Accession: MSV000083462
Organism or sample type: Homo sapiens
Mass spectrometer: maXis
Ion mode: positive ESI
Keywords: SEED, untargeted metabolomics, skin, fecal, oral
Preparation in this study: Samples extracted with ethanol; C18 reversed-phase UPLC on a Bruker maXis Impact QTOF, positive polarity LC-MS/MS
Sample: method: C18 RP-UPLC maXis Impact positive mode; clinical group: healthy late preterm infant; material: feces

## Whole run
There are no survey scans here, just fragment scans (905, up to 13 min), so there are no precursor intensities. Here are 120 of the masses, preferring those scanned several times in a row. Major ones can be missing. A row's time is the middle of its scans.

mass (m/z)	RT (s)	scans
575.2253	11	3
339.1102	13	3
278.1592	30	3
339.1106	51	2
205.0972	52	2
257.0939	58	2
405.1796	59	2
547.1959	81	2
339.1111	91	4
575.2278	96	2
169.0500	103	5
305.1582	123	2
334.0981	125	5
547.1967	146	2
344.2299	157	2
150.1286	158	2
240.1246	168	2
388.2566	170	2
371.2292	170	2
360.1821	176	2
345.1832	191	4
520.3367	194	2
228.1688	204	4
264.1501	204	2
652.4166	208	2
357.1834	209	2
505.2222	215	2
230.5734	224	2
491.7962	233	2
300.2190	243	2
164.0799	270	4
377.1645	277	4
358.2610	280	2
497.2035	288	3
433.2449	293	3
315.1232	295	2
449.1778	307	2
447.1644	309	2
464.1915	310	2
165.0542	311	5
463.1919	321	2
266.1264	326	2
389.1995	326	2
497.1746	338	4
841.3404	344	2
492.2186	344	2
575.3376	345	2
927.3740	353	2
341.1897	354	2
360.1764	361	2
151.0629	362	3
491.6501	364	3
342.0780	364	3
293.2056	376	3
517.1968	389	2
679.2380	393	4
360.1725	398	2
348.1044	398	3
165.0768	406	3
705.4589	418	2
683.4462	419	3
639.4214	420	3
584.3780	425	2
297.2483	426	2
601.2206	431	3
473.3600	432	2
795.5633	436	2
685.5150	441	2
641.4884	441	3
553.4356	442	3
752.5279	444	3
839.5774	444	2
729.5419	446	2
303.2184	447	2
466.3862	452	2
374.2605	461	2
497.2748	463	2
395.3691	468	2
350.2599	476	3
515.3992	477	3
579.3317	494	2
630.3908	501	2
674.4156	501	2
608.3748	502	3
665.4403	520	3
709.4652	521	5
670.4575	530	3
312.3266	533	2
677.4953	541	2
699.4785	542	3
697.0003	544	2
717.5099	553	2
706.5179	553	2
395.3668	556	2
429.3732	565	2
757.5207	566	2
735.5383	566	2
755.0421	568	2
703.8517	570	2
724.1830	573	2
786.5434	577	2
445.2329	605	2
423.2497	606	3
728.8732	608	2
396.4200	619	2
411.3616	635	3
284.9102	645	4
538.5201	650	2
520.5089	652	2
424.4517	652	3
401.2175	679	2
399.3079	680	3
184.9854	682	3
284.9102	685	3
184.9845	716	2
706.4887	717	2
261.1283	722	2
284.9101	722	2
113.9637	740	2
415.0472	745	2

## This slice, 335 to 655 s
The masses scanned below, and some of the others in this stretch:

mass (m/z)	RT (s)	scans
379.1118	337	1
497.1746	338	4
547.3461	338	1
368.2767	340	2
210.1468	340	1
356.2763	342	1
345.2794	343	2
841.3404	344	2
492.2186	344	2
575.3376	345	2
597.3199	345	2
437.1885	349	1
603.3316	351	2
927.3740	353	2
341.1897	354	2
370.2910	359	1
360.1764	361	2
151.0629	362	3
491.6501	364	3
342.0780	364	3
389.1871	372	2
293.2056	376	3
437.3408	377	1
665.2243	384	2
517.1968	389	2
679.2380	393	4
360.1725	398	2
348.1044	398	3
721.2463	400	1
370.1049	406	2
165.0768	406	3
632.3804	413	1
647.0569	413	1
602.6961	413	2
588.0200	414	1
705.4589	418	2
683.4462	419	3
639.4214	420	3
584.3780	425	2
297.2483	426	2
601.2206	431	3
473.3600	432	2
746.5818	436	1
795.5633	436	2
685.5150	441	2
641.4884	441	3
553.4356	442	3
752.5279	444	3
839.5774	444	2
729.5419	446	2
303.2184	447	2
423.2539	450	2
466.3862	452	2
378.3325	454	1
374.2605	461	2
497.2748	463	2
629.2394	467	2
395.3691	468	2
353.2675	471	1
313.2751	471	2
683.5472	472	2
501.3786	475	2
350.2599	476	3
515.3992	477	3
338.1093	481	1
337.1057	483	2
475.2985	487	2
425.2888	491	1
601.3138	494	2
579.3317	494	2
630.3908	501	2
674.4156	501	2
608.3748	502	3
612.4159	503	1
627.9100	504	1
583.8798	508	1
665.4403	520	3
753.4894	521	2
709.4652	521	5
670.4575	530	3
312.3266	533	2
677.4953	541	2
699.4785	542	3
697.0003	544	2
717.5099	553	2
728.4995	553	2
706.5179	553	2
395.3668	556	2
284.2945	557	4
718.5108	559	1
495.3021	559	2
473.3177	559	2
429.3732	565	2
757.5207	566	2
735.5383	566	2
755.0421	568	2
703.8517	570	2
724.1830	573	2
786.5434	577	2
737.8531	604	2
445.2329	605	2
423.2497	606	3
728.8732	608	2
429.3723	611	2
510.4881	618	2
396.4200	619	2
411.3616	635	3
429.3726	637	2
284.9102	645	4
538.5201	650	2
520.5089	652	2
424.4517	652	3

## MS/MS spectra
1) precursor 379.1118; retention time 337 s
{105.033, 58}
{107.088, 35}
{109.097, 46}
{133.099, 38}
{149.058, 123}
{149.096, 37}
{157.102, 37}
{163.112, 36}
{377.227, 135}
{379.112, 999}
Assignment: Tentative composition C20H20NaO6+. This scan alone may not settle the call. Confidence 0.69.
Fragment ions:
- 149.058: C7H10NaO2+
- 157.102: C12H13+
- 379.112: C20H20NaO6+ precursor

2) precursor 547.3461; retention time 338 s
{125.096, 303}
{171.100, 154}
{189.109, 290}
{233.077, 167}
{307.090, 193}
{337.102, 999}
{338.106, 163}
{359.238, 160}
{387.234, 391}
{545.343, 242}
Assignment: Tentative composition C28H51O10+. This scan alone may not settle the call. Some main peaks are unassigned, so the spectrum may be mixed.

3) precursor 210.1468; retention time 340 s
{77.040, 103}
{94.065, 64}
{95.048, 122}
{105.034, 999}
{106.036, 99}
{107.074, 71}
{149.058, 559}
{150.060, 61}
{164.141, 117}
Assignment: Tentative composition C12H20NO2+. This scan alone may not settle the call. Confidence 0.78.
Fragment ions:
- 77.040: C6H5+
- 94.065: C6H8N+
- 95.048: C6H7O+
- 105.034: C7H5O+

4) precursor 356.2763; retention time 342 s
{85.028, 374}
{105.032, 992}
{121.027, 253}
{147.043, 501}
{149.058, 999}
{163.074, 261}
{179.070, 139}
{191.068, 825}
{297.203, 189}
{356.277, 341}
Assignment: Ion formula C20H38NO4+; adduct and structure open. This scan alone may not settle the call. Confidence 0.90.
Fragment ions:
- 85.028: C4H5O2+
- 105.032: C7H5O+
- 121.027: C7H5O2+
- 147.043: C9H7O2+
- 149.058: C9H9O2+
- 179.070: C10H11O3+
- 356.277: C20H38NO4+ precursor

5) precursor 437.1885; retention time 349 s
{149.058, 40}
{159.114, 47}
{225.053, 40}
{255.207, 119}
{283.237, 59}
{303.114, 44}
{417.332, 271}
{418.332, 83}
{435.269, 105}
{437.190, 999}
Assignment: Tentative composition C24H30NaO6+. This scan alone may not settle the call.

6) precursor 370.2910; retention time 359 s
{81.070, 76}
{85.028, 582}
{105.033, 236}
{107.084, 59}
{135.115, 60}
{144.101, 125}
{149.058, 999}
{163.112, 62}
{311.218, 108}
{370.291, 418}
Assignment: Ion formula C21H40NO4+; adduct and structure open. This scan alone may not settle the call.

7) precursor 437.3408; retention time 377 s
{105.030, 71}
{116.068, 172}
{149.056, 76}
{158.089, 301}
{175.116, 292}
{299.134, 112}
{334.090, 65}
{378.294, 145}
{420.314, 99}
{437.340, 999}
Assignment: Neutral losses: NH3 to 420.314.

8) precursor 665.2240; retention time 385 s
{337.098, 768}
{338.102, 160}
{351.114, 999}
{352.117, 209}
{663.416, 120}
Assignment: Tentative formulas, best first: C28H41O18+ 0.11.

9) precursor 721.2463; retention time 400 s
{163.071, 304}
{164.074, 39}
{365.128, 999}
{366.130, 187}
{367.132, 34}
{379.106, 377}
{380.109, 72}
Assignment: Tentative formulas, best first: C33H41N2O16+ 0.10.

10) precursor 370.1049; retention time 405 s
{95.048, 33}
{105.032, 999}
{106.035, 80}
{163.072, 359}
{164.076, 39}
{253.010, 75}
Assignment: Tentative formulas, best first: C16H18F2N3O3S+ 0.87. The first would be C16H17F2N3O3S as [M+H]+. Under C16H18F2N3O3S+: fragments: 253.010 C10H6FN2O3S+, 163.072 C6H12FN2S+, 105.032 C2H5N2O3+.

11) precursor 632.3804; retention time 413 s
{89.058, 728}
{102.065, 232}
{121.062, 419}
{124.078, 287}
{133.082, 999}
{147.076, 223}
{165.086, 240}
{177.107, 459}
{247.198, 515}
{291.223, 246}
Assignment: Small ions: 124.078 C7H10NO+, 102.065 C3H8N3O+.

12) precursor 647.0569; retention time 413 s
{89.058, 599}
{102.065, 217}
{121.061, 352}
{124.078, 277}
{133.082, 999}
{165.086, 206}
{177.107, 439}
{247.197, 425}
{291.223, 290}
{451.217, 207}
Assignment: Small ions: 124.078 C7H10NO+, 89.058 C4H9O2+.

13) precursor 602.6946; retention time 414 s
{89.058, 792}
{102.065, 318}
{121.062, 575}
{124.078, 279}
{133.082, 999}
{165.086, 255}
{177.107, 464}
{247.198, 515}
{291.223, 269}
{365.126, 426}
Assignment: Unknown.

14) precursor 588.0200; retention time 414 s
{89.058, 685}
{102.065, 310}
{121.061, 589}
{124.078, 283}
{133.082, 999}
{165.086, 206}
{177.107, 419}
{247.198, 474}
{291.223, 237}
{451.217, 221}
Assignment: Small ions: 124.078 C7H10NO+, 89.058 C4H9O2+.

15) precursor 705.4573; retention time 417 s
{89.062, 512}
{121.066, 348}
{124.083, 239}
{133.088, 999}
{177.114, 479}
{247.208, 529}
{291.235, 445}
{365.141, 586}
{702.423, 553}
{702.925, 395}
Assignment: Small ions: 89.062 C4H9O2+.

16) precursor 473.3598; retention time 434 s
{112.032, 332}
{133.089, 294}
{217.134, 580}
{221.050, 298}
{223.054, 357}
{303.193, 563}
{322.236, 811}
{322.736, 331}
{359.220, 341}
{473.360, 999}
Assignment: Tentative composition C30H49O4+. This scan alone may not settle the call.

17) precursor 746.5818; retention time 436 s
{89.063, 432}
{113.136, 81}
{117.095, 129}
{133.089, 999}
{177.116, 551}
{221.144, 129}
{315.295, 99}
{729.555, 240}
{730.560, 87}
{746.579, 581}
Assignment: Neutral losses: NH3 to 729.555.

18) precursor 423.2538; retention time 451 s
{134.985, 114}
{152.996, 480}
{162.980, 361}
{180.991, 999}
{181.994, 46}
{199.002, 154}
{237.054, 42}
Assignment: [M+H]+ of C20H39O7P; best candidate, uncertain: dibutyl 2-dibutoxyphosphorylbutanedioate, CCCCOC(=O)CC(C(=O)OCCCC)P(=O)(OCCCC)OCCCC. This scan alone may not settle the call. Confidence 0.57.
Chance of each structure for C20H39O7P [M+H]+:
- 0.57 dibutyl 2-dibutoxyphosphorylbutanedioate, CCCCOC(=O)CC(C(=O)OCCCC)P(=O)(OCCCC)OCCCC
- 0.43 none of these
Fragment ions:
- 134.985: C3H4O4P+
- 152.996: C3H6O5P+
- 162.980: C4H4O5P+
- 180.991: C4H6O6P+
- 237.054: C8H14O6P+

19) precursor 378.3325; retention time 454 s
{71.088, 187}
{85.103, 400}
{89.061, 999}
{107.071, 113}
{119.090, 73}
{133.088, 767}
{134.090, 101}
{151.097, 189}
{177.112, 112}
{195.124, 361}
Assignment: Small ions: 89.061 C4H9O2+, 85.103 C6H13+.

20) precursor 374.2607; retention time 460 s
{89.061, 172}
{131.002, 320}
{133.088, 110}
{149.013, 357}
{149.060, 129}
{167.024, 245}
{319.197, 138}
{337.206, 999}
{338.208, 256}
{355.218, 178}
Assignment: Small ions: 89.061 C4H9O2+.

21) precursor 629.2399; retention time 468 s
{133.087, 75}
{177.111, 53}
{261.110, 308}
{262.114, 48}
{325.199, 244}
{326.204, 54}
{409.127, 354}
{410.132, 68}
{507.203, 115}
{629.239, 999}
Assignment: Tentative composition C34H38NaO10+. Confidence 0.65.

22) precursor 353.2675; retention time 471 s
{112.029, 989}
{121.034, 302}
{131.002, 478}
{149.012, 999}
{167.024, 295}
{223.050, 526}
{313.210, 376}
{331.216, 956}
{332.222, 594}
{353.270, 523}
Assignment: Tentative composition C19H38NaO4+. This ion alone may not settle the call. Some main peaks are unassigned, so the spectrum may be mixed.

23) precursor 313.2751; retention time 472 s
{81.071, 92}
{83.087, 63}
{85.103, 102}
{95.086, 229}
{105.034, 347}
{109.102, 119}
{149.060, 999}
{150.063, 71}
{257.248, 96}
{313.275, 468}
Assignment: Ion formula C19H37O3+; adduct and structure open. This scan alone may not settle the call.

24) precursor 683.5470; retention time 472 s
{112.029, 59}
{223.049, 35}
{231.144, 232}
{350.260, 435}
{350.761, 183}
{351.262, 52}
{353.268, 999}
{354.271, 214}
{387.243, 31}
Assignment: Tentative composition C38H76NaO8+. This scan alone may not settle the call. Confidence 0.86.

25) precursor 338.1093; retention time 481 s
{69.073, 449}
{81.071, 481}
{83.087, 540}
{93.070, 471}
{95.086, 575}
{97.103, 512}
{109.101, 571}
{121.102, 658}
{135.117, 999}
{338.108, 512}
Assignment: Tentative composition C18H18NaO5+. The selected precursor is its M+1 isotope peak. Confidence 0.59.

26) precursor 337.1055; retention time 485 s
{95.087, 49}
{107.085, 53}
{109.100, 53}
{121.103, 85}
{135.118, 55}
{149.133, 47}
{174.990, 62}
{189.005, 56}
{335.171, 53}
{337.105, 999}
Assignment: Tentative composition C18H18NaO5+. This scan alone may not settle the call.

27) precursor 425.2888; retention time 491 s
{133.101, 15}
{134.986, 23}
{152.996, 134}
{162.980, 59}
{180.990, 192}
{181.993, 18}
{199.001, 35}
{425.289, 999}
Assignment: Ion formula C22H42NaO6+; adduct and structure open. This ion alone may not settle the call.

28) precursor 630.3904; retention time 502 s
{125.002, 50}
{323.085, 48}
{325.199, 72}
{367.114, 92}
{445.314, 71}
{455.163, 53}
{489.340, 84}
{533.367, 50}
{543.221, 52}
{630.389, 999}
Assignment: Unassigned.

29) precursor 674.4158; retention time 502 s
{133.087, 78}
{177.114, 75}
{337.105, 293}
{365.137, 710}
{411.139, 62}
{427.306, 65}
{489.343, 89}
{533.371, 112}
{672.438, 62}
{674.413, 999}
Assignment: No confident match or formula.

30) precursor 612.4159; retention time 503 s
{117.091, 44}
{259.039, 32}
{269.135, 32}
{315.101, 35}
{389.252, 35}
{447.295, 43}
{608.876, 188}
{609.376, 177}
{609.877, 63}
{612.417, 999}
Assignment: Unknown.

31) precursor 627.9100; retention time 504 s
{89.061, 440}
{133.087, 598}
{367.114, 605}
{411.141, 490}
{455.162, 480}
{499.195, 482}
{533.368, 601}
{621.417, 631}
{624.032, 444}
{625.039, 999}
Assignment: Small ions: 89.061 C4H9O2+.

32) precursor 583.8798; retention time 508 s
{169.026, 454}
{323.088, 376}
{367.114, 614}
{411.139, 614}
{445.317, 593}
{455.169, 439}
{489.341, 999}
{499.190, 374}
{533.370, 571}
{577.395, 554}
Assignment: Unknown.

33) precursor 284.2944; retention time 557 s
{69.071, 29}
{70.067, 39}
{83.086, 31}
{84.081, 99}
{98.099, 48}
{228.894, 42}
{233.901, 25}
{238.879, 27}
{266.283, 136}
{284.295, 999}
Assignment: C18H38NO+; most likely C18H37NO as [M+H]+. No structure assigned. Confidence 0.94.
Fragment ions:
- 69.071: C5H9+
- 70.067: C4H8N+
- 83.086: C6H11+
- 84.081: C5H10N+
- 266.283: C18H36N+
- 284.295: C18H38NO+ precursor

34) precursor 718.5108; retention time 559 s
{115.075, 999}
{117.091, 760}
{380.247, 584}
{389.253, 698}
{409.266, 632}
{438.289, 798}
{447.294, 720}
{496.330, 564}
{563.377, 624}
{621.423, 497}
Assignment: Tentative formulas, best first: C38H72NO11+ 0.13.

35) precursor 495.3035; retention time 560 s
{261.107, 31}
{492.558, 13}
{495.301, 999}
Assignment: C29H45NaO3P+; most likely C29H45O3P as [M+Na]+. No structure assigned. This ion alone may not settle the call. Confidence 0.88.

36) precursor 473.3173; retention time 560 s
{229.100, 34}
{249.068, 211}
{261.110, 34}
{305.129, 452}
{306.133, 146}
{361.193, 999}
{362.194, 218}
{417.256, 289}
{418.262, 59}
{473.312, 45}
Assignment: Appears at about the same time as scan 35, and together they fit one molecule, C29H45O3P, as [M+Na]+ there and [M+H]+ here. So this ion is probably C29H46O3P+.
Chance of each structure for C29H45O3P [M+H]+:
- 0.25 CC(C)(C)c1ccc(OP(C)(=O)Oc2ccc(C(C)(C)C)cc2C(C)(C)C)c(C(C)(C)C)c1
- 0.14 bis(2,4-ditert-butylphenyl) methyl phosphite, COP(Oc1ccc(C(C)(C)C)cc1C(C)(C)C)Oc1ccc(C(C)(C)C)cc1C(C)(C)C
- 0.11 Cc1cc(C(C)(C)C)c(OP(O)Oc2ccc(C(C)(C)C)cc2C(C)(C)C)c(C(C)(C)C)c1
- 0.50 none of these
Fragment ions:
- 305.129: C17H22O3P+
- 361.193: C21H30O3P+
- 417.256: C25H38O3P+

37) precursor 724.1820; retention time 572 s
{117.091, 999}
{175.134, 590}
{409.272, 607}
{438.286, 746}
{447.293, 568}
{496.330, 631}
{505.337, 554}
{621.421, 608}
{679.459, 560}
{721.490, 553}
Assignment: No annotation.

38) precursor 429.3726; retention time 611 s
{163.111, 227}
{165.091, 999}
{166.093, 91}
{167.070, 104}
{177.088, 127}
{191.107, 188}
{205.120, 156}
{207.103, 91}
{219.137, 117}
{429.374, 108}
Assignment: Ion formula C29H49O2+; adduct and structure open. Confidence 0.98.
Chance of each structure for C29H48O2 [M+H]+:
- 0.26 Cc1c(C)c2c(c(C)c1O)CCC(C)(C=CCC(C)CCCC(C)CCCC(C)C)O2
- 0.74 none of these
Fragment ions:
- 163.111: C11H15O+
- 165.091: C10H13O2+
- 191.107: C12H15O2+
- 219.137: C14H19O2+
- 429.374: C29H49O2+ precursor

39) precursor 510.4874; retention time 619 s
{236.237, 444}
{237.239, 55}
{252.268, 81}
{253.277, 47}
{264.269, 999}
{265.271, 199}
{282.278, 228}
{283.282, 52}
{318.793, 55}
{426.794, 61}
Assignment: ceramide; Cer 32:1;O2; C32H63NO3; [M+H]+.
Fragment ions:
- 236.237: C16H30N+
- 252.268: C17H34N+
- 264.269: C18H34N+
- 282.278: C18H36NO+

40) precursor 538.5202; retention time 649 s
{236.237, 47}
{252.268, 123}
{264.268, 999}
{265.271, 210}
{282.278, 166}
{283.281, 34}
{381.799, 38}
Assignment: Lipid: Cer 18:1;O2/16:0 (C34H67NO3, [M+H]+).
Fragment ions:
- 236.237: C16H30N+
- 252.268: C17H34N+
- 264.268: C18H34N+
- 282.278: C18H36NO+

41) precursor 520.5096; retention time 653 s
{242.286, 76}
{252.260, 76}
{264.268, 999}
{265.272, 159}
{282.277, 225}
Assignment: Elutes with scan 40, and together they fit one molecule, C34H67NO3, as [M+H]+ there and [M+H-H2O]+ here. Lipid: Cer 18:1;O2/16:0 (C34H67NO3, [M+H-H2O]+).
Fragment ions:
- 242.286: C16H36N+
- 264.268: C18H34N+
- 282.277: C18H36NO+

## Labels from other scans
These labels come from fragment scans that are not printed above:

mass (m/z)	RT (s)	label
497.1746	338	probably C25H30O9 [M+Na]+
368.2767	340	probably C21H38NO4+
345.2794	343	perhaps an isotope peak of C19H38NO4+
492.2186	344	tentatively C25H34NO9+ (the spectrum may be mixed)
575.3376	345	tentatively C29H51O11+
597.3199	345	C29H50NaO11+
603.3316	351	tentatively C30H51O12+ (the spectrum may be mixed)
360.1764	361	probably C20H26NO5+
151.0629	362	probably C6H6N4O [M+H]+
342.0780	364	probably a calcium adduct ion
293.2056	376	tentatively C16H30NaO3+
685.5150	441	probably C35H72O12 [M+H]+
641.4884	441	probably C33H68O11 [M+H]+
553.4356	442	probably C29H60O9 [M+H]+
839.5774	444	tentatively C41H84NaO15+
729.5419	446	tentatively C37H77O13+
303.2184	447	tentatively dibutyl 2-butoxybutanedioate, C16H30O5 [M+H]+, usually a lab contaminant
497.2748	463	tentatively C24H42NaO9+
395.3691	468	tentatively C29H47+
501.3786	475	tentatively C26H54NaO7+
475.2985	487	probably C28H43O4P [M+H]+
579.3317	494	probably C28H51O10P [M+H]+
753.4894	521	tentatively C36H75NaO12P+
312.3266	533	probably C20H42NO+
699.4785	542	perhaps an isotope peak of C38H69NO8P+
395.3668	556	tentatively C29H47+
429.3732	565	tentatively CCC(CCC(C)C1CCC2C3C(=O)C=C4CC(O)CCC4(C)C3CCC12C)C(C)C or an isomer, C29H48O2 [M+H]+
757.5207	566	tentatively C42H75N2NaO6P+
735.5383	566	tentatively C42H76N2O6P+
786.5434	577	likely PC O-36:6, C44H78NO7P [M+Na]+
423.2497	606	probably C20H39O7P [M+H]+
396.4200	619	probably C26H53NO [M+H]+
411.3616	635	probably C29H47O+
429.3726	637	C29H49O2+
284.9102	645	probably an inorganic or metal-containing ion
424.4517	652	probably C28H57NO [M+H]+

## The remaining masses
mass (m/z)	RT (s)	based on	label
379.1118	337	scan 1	tentatively C20H20NaO6+
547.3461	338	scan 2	tentatively C28H51O10+ (the spectrum may be mixed)
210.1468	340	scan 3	tentatively C12H20NO2+
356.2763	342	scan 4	probably C20H38NO4+
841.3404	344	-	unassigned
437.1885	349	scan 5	tentatively C24H30NaO6+
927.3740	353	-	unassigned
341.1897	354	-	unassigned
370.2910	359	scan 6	probably C21H40NO4+
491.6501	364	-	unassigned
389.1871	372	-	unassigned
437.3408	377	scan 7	unassigned
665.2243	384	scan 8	unassigned
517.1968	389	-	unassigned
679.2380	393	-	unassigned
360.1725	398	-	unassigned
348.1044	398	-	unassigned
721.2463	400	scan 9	unassigned
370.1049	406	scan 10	unassigned
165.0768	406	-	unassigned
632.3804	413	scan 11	unassigned
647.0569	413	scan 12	unassigned
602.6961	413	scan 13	unassigned
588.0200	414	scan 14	unassigned
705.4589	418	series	likely a PEG-type polymer or detergent, one of a series with steps of C2H4O
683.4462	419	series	likely a PEG-type polymer or detergent, one of a series with steps of C2H4O
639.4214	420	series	likely a PEG-type polymer or detergent, one of a series with steps of C2H4O
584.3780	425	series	likely a PEG-type polymer or detergent, one of a series with steps of C2H4O
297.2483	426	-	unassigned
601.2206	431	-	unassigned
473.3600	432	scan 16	tentatively C30H49O4+
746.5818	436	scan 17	unassigned
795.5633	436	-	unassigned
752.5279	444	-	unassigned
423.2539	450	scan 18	tentatively dibutyl 2-dibutoxyphosphorylbutanedioate, C20H39O7P [M+H]+, usually a lab contaminant
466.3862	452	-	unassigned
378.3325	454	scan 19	unassigned
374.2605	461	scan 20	unassigned
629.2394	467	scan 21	tentatively C34H38NaO10+
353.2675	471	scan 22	tentatively C19H38NaO4+ (the spectrum may be mixed)
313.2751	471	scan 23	probably C19H37O3+
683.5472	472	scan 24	tentatively C38H76NaO8+
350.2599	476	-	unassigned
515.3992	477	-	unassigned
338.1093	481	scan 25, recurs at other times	perhaps an isotope peak of C18H18NaO5+ (perhaps background, or a peak's tail)
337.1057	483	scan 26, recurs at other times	tentatively C18H18NaO5+ (perhaps background, or a peak's tail)
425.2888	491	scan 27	probably C22H42NaO6+
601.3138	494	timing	probably [M+Na]+ of the molecule that gives 579.3317 (C28H51O10P)
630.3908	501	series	likely a PEG-type polymer or detergent, one of a series with steps of C2H4O
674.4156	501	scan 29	unassigned
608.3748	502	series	likely a PEG-type polymer or detergent, one of a series with steps of C2H4O
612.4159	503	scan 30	unassigned
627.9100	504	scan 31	unassigned
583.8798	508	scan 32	unassigned
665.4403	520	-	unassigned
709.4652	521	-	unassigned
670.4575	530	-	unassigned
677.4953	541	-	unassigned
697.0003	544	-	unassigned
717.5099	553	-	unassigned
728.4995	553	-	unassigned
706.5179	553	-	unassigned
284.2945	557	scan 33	probably C18H37NO [M+H]+
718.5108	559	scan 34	unassigned
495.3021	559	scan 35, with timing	probably [M+Na]+ of the molecule that gives 473.3177 (C29H45O3P)
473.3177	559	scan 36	probably C29H45O3P [M+H]+
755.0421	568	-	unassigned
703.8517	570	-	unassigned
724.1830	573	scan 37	unassigned
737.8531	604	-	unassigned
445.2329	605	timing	probably [M+Na]+ of the molecule that gives 423.2497 (C20H39O7P)
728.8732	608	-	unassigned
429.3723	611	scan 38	C29H49O2+
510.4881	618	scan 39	Cer 32:1;O2, C32H63NO3 [M+H]+
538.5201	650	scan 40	Cer 18:1;O2/16:0, C34H67NO3 [M+H]+
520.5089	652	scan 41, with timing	probably [M+H-H2O]+ of the molecule that gives 538.5201 (Cer 18:1;O2/16:0)

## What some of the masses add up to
- At 494 s, 2 masses probably come from one molecule, C28H51O10P: 579.3317 [M+H]+ and 601.3138 [M+Na]+.
- At 559 s, 2 masses probably come from one molecule, C29H45O3P: 473.3177 [M+H]+ and 495.3021 [M+Na]+.
- At 606 s, 2 masses probably come from one molecule, C20H39O7P: 423.2497 [M+H]+ and 445.2329 [M+Na]+.
- At 650 s, 2 masses probably come from one molecule, Cer 18:1;O2/16:0 (C34H67NO3): 538.5201 [M+H]+ and 520.5089 [M+H-H2O]+.